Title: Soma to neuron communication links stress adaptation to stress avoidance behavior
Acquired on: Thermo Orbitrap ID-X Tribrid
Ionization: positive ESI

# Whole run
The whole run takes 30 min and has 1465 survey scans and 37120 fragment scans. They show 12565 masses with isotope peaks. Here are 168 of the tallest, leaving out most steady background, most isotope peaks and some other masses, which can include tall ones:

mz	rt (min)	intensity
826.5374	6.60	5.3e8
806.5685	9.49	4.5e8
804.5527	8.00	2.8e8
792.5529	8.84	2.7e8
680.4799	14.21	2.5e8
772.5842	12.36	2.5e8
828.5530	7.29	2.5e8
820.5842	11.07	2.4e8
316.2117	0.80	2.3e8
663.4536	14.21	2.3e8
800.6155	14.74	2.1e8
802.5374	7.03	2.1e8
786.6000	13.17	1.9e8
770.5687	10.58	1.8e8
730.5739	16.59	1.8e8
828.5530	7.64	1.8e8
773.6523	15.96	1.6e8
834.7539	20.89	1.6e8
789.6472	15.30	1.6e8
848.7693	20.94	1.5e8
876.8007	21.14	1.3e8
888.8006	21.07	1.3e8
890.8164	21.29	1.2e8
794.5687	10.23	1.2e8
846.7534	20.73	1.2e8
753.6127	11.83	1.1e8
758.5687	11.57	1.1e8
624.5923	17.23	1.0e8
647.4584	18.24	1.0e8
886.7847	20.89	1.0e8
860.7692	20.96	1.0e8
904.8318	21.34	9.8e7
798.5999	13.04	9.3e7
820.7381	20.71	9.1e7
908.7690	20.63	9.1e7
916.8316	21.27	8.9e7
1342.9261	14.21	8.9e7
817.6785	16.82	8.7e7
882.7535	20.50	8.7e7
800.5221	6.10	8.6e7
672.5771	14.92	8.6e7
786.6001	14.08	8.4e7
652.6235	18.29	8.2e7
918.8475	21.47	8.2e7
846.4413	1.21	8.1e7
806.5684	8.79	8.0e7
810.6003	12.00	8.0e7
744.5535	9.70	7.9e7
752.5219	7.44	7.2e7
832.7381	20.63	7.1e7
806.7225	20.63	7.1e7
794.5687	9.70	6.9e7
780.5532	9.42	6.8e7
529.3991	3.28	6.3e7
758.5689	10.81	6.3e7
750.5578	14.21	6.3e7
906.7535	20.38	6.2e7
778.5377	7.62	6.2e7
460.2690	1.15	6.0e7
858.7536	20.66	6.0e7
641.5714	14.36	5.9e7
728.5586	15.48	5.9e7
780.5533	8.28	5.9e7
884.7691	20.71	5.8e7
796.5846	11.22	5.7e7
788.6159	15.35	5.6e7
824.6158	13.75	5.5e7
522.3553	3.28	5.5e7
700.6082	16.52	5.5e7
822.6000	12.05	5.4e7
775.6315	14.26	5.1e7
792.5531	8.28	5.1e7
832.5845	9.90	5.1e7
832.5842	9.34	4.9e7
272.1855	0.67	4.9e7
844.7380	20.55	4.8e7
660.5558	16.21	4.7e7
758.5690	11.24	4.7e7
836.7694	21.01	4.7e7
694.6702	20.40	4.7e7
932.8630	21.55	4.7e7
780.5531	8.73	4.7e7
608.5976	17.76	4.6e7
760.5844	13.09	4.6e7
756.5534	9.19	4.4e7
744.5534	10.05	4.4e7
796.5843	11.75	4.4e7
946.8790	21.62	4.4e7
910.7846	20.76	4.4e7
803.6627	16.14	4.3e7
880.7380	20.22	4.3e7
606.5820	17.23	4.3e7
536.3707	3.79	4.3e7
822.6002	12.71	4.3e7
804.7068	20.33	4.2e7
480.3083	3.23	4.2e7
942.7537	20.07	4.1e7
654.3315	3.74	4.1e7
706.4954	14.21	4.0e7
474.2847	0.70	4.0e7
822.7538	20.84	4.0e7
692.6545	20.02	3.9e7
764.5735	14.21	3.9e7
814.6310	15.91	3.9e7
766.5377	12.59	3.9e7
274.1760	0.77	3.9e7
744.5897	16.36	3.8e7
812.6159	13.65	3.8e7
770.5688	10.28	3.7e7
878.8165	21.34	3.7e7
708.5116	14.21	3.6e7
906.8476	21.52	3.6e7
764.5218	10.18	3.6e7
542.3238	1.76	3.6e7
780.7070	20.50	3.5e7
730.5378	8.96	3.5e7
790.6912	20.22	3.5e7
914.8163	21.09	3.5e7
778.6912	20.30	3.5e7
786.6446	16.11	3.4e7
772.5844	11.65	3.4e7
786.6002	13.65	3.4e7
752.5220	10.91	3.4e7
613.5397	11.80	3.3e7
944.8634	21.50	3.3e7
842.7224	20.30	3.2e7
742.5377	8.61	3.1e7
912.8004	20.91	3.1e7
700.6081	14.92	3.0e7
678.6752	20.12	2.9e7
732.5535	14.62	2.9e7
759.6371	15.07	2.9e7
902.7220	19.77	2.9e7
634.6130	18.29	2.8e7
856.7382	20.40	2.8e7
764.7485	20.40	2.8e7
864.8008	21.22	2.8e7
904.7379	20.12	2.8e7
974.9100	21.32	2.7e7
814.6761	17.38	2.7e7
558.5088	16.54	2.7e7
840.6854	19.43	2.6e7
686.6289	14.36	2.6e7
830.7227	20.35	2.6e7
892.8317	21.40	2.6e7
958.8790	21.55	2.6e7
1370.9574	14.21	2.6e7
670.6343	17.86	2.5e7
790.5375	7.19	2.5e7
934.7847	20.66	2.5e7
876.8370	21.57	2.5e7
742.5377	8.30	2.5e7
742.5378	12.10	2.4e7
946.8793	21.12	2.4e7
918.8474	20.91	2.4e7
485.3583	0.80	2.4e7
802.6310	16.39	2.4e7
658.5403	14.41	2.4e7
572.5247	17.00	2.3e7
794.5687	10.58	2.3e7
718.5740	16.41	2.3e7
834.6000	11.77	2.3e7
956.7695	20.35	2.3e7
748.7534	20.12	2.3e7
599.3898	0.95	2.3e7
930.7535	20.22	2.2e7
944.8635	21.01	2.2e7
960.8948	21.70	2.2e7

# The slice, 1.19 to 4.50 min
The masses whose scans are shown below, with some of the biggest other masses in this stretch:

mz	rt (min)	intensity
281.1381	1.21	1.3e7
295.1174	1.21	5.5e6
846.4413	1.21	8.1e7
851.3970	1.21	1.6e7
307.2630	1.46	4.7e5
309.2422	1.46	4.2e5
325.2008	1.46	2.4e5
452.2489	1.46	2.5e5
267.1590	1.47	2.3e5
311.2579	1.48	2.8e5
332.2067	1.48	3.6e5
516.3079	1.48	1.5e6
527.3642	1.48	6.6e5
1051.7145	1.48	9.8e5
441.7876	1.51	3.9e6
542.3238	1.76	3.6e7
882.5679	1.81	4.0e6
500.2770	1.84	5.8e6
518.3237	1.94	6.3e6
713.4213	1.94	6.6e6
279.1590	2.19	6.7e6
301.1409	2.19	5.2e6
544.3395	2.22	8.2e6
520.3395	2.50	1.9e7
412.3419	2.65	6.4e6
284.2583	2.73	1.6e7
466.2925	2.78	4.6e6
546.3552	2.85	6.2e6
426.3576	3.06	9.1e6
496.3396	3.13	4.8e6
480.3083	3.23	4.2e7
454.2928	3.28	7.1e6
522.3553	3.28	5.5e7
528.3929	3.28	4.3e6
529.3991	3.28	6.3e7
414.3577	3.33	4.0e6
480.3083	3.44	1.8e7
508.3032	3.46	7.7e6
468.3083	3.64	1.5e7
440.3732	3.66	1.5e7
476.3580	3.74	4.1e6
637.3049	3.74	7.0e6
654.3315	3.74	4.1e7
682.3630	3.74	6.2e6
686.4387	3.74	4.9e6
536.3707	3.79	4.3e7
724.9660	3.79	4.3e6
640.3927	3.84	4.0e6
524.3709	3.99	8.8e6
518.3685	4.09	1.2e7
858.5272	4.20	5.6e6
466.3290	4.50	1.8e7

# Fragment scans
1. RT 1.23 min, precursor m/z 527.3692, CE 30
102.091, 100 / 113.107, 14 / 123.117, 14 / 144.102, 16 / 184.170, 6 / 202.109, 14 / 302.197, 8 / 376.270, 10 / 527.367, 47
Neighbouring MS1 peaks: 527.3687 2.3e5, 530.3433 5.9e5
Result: Tentative composition C28H51N2O7+. Estimated probability 0.78.
Peak assignments:
  102.091: C5H12NO+
  113.107: C6H13N2+
  123.117: C9H15+
  144.102: C7H14NO2+
  527.367: C28H51N2O7+ (precursor)

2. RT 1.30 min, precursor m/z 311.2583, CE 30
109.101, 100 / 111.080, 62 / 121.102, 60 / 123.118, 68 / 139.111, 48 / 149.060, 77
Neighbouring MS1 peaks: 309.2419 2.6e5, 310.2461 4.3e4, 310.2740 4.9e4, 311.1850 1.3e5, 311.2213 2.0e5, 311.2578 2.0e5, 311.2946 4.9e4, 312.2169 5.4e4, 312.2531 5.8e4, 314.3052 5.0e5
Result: Tentative composition C19H35O3+. Estimated probability 0.77. The spectrum may be mixed.
Peak assignments:
  109.101: C8H13+
  111.080: C7H11O+
  121.102: C9H13+ (loss of C10H22O3)
  123.118: C9H15+ (loss of C10H20O3)
  139.111: C9H15O+ (loss of C10H20O2)

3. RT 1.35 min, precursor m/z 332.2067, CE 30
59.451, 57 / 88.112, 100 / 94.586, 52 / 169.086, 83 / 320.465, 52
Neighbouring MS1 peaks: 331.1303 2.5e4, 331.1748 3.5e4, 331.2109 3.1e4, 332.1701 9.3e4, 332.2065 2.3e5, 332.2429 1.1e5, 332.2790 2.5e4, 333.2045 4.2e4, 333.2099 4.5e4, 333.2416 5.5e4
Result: Tentative composition C16H30NO6+. A better scan would help confirm this. Estimated probability 0.71. The spectrum may be mixed.
Peak assignments:
  88.112: C5H14N+
  169.086: C9H13O3+ (loss of C7H17NO3)

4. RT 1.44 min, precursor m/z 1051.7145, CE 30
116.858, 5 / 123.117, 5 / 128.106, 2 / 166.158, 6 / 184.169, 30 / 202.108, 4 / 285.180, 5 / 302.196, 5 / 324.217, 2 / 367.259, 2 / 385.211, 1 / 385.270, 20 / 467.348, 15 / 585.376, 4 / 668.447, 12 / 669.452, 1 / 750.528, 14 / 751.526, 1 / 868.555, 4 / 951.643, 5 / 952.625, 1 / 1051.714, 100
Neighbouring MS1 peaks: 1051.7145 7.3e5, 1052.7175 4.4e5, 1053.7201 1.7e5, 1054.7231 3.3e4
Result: Fragments with one fitting formula: 166.158 C11H20N+, 123.117 C9H15+. No formula scored well. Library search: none.

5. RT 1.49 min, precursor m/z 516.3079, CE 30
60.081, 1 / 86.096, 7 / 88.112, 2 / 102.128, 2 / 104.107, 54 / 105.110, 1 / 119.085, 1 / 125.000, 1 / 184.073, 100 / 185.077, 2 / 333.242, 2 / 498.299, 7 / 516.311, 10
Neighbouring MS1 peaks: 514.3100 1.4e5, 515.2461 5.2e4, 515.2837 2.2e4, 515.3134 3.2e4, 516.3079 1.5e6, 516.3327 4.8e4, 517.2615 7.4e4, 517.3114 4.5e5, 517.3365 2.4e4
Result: Level 3: LPC 18:4 | C26H46NO7P | [M+H]+. Double-bond position and branching are not determined.
Peak assignments:
  86.096: C5H12N+
  104.107: C5H14NO+
  184.073: C5H15NO4P+
  516.311: C26H47NO7P+ (precursor)

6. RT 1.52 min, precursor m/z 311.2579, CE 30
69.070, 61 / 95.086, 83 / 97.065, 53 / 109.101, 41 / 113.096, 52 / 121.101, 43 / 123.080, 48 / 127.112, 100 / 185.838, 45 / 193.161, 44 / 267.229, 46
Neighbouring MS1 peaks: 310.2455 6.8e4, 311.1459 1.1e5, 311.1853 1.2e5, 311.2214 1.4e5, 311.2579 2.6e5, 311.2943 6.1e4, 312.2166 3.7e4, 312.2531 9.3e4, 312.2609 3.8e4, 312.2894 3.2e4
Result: Ion formula C19H35O3+; adduct and structure open. Estimated probability 0.94.
Peak assignments:
  69.070: C5H9+
  95.086: C7H11+
  97.065: C6H9O+
  109.101: C8H13+
  113.096: C7H13O+ (loss of C12H22O2)
  121.101: C9H13+ (loss of C10H22O3)
  123.080: C8H11O+ (loss of C11H24O2)
  127.112: C8H15O+ (loss of C11H20O2)

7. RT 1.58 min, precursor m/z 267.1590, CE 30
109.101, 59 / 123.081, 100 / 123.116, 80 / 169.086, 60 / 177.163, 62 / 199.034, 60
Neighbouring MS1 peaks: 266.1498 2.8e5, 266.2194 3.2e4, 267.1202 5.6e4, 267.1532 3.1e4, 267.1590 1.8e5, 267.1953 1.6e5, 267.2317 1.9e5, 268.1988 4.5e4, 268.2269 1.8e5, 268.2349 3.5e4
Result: Ion formula C15H23O4+; adduct and structure open. Estimated probability 0.93.
Peak assignments:
  109.101: C8H13+ (loss of C7H10O4)
  123.081: C8H11O+ (loss of C7H12O3)
  123.116: C9H15+ (loss of C6H8O4)
  169.086: C9H13O3+ (loss of C6H10O)
  177.163: C13H21+ (loss of C2H2O4)

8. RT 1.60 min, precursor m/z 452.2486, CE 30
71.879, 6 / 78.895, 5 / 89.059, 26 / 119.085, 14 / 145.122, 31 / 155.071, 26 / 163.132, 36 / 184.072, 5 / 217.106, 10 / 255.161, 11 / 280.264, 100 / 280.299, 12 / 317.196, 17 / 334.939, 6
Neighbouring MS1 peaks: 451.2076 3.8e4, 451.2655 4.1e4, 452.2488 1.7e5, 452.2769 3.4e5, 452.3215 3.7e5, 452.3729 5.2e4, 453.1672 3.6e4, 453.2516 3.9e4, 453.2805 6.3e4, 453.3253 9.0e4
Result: Formula candidates: C20H38NO10+ 0.92. The first would be C20H34O10 as [M+NH4]+. Under C20H38NO10+: fragments: 317.196 C16H29O6+, 217.106 C10H17O5+, 163.132 C8H19O3+, 155.071 C8H11O3+, 145.122 C8H17O2+, 119.085 C9H11+, 89.059 C4H9O2+. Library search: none. The spectrum may be mixed.

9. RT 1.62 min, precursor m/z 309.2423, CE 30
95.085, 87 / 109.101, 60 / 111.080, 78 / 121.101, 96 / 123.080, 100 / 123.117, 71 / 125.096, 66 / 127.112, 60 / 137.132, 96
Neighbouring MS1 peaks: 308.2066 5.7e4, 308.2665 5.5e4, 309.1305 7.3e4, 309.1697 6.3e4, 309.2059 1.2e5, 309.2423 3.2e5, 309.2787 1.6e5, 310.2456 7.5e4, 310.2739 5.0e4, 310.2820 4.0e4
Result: Ion formula C19H33O3+; adduct and structure open. May be an in-source fragment. Estimated probability 0.99.
Peak assignments:
  95.085: C7H11+
  109.101: C8H13+
  111.080: C7H11O+ (loss of C12H22O2)
  121.101: C9H13+ (loss of C10H20O3)
  123.080: C8H11O+ (loss of C11H22O2)
  123.117: C9H15+ (loss of C10H18O3)
  125.096: C8H13O+ (loss of C11H20O2)
  127.112: C8H15O+ (loss of C11H18O2)
  137.132: C10H17+ (loss of C9H16O3)

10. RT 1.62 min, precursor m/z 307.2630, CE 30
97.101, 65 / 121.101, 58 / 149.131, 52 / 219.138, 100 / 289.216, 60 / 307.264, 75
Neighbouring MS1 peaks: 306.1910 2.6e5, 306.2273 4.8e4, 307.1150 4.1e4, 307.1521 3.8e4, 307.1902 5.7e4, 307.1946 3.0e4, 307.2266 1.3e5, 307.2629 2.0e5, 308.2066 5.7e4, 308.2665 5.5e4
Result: Ion formula C20H35O2+; adduct and structure open. A better scan would help confirm this. Estimated probability 0.97. The spectrum may be mixed.
Candidates for C20H34O2 [M+H]+, with the chance of each:
  CC1=CC(O)CC(C)(O)C=CC(C(C)C)CCC(C)=CCC1, p=0.14
  omega-hydroxy-geranylgeraniol, CC(=CCCC(C)=CCCC(C)=CCCC(C)=CCO)CO, p=0.12
  something else, p=0.74
Peak assignments:
  97.101: C7H13+
  121.101: C9H13+ (loss of C11H22O2)
  149.131: C11H17+ (loss of C9H18O2)
  307.264: C20H35O2+ (precursor)

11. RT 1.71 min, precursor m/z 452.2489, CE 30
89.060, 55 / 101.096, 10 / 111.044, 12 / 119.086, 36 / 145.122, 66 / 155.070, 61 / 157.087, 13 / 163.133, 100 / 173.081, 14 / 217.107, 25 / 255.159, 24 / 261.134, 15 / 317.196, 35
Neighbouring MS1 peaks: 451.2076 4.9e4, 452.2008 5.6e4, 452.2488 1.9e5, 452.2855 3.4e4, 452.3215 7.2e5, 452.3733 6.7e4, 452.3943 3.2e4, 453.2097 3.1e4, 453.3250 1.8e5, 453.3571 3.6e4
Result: Tentative composition C20H38NO10+. Estimated probability 0.55. The spectrum may be mixed.
Peak assignments:
  89.060: C4H9O2+
  101.096: C6H13O+
  111.044: C6H7O2+
  119.086: C9H11+
  145.122: C8H17O2+
  155.070: C8H11O3+
  157.087: C8H13O3+
  163.133: C8H19O3+
  173.081: C8H13O4+
  217.107: C10H17O5+
  255.159: C14H23O4+ (loss of C6H15NO6)
  261.134: C12H21O6+ (loss of C8H17NO4)
  317.196: C16H29O6+ (loss of C4H9NO4)

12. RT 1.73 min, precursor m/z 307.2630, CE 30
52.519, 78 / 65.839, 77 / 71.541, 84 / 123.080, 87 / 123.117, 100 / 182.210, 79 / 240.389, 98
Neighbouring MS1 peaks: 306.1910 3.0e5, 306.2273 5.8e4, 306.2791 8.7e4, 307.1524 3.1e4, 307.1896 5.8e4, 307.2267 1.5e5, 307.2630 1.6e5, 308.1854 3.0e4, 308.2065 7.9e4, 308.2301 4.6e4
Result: Ion formula C20H35O2+; adduct and structure open. Some main peaks are unassigned, so the spectrum may be mixed. The spectrum may be mixed.

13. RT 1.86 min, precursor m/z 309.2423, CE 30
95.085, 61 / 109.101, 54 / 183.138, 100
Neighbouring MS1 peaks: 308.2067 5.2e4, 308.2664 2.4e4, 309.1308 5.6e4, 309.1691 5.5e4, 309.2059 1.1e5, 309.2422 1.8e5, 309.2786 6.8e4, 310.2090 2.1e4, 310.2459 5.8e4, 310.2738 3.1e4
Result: Ion formula C19H33O3+; adduct and structure open. Estimated probability 0.98.
Peak assignments:
  95.085: C7H11+
  109.101: C8H13+
  183.138: C11H19O2+ (loss of C8H14O)

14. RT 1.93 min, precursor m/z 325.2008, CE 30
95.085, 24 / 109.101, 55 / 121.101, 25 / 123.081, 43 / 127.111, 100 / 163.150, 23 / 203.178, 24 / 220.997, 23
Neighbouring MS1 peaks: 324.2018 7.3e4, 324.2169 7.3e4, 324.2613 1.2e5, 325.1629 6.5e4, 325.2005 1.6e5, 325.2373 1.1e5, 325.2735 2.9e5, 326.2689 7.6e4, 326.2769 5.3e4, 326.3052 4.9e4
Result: Tentative composition C18H29O5+. Estimated probability 0.82. The spectrum may be mixed.
Candidates for C18H28O5 [M+H]+, with the chance of each:
  Hymeglusin, CC(=CC(=O)O)C=C(C)CC(C)CCCCC1OC(=O)C1CO, p=0.18
  something else, p=0.82
Peak assignments:
  95.085: C7H11+
  109.101: C8H13+
  121.101: C9H13+
  123.081: C8H11O+
  127.111: C8H15O+ (loss of C10H14O4)

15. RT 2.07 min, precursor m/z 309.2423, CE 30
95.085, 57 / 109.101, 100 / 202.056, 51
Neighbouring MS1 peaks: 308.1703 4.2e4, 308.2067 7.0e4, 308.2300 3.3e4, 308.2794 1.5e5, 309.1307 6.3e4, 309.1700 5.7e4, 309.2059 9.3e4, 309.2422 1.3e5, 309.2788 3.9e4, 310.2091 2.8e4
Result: Ion formula C19H33O3+; adduct and structure open. Estimated probability 0.96.
Peak assignments:
  95.085: C7H11+
  109.101: C8H13+

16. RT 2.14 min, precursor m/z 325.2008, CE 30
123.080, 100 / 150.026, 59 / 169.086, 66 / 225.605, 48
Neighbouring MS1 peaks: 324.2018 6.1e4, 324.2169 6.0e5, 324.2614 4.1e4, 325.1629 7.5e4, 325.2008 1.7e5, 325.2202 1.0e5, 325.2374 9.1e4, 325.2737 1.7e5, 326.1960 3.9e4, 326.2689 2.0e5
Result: Tentative composition C18H29O5+. A better scan would help confirm this. Estimated probability 0.78. The spectrum may be mixed.
Peak assignments:
  123.080: C8H11O+
  169.086: C9H13O3+ (loss of C9H16O2)

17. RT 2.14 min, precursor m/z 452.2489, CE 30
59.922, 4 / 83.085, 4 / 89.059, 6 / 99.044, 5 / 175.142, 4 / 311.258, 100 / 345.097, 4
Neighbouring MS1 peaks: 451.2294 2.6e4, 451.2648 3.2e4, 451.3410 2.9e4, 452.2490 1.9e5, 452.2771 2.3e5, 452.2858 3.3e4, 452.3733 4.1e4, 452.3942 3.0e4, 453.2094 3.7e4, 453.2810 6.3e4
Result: Formula candidates: C20H38NO10+ 0.89. The first would be C20H34O10 as [M+NH4]+. Under C20H38NO10+: fragments: 311.258 C19H35O3+, 99.044 C5H7O2+, 89.059 C4H9O2+, 83.085 C6H11+. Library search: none. The spectrum may be mixed.

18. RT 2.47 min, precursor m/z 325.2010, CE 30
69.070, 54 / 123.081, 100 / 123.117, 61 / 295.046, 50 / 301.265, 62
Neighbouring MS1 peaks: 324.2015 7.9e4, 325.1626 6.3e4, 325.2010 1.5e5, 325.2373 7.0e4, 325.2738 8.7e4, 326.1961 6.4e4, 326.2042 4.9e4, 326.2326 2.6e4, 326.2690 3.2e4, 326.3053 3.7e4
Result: Ion formula C18H29O5+; adduct and structure open. A better scan would help confirm this. Estimated probability 0.95. The spectrum may be mixed.
Peak assignments:
  69.070: C5H9+
  123.081: C8H11O+
  123.117: C9H15+

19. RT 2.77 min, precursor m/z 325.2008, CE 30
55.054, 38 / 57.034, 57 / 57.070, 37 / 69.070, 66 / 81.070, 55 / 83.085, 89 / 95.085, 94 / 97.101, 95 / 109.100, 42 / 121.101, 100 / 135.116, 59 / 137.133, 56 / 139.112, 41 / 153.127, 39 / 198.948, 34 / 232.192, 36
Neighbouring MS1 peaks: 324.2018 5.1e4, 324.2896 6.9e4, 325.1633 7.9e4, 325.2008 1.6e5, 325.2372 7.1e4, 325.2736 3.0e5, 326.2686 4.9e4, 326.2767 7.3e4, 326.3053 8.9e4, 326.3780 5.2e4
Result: Tentative composition C18H29O5+. Estimated probability 0.80. The spectrum may be mixed.
Peak assignments:
  55.054: C4H7+
  57.034: C3H5O+
  57.070: C4H9+
  69.070: C5H9+
  81.070: C6H9+
  83.085: C6H11+
  95.085: C7H11+
  97.101: C7H13+
  109.100: C8H13+
  121.101: C9H13+
  135.116: C10H15+ (loss of C8H14O5)
  137.133: C10H17+ (loss of C8H12O5)
  139.112: C9H15O+ (loss of C9H14O4)
  153.127: C10H17O+ (loss of C8H12O4)

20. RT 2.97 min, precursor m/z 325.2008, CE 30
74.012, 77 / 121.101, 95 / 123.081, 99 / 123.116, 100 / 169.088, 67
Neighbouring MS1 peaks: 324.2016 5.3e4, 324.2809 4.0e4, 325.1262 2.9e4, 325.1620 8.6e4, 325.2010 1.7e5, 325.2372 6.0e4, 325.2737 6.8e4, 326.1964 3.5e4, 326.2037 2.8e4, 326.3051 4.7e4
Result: Ion formula C18H29O5+; adduct and structure open. A better scan would help confirm this. Estimated probability 0.96. The spectrum may be mixed.
Candidates for C18H28O5 [M+H]+, with the chance of each:
  C=C(C)OC1OC2OC3(C)CCC4C(C)CCC(C1C)C24OO3, p=0.04
  CC(=O)CC1OC2OC3(C)CCC4C(C)CCC(C1C)C24OO3, p=0.03
  C=CCCCC1COCC1OC(=O)CC(C(=O)O)C1CCCC1, p=0.03
  something else, p=0.90
Peak assignments:
  121.101: C9H13+
  123.081: C8H11O+
  123.116: C9H15+

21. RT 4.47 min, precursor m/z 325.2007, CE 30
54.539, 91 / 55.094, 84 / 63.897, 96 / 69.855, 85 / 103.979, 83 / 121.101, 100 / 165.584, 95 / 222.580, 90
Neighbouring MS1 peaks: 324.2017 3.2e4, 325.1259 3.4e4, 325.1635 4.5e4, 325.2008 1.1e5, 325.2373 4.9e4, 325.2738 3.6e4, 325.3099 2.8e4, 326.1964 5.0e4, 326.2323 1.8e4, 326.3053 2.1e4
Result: Ion formula C18H29O5+; adduct and structure open. A better scan would help confirm this. Some main peaks are unassigned, so the spectrum may be mixed. The spectrum may be mixed.

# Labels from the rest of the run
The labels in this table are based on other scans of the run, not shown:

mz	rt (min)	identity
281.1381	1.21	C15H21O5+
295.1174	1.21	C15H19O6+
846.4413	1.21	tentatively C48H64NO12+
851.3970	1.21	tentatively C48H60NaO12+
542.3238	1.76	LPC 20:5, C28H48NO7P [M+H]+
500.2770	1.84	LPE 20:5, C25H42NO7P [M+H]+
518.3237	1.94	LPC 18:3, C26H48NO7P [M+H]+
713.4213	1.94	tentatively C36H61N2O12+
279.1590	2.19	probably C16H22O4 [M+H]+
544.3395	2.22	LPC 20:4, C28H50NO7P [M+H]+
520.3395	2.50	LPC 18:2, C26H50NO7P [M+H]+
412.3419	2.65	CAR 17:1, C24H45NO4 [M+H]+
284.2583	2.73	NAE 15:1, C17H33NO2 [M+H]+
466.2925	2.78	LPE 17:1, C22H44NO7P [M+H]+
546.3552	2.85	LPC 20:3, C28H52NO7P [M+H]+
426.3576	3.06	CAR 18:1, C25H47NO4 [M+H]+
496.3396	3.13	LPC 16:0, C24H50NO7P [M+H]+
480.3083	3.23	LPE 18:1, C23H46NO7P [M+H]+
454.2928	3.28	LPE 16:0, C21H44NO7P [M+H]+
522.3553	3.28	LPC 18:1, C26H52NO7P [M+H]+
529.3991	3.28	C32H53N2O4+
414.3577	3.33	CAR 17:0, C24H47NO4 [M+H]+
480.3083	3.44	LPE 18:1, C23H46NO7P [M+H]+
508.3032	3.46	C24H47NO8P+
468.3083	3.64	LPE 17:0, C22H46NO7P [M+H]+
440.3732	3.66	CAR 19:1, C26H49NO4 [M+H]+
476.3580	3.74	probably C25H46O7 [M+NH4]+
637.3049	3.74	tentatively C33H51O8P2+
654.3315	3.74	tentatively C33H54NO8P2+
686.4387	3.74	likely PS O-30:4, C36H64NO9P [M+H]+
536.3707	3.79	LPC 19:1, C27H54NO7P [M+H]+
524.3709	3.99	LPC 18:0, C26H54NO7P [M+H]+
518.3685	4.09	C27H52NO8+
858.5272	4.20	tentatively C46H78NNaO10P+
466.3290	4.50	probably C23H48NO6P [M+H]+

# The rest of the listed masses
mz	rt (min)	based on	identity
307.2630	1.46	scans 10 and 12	probably C20H35O2+ (the spectrum may be mixed)
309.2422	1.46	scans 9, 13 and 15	C19H33O3+
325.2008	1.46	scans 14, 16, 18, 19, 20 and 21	tentatively C18H29O5+ (the spectrum may be mixed)
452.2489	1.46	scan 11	tentatively C20H38NO10+ (the spectrum may be mixed)
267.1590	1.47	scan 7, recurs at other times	C15H23O4+ (perhaps background, or a peak's tail)
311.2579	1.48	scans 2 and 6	tentatively C19H35O3+ (the spectrum may be mixed)
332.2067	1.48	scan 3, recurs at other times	tentatively C16H30NO6+ (the spectrum may be mixed) (perhaps background, or a peak's tail)
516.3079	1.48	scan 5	LPC 18:4, C26H46NO7P [M+H]+
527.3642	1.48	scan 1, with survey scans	probably an isotope peak of 526.3609, and not the ion that its scan alone suggests
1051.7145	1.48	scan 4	unknown
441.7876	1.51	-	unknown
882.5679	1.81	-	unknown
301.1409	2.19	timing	probably [M+Na]+ of the molecule that gives 279.1590 (C16H22O4)
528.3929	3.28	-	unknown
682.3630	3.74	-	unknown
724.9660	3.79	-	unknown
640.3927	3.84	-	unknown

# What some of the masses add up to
- At 2.19 min, 2 masses probably come from one molecule, C16H22O4: 279.1590 [M+H]+ and 301.1409 [M+Na]+.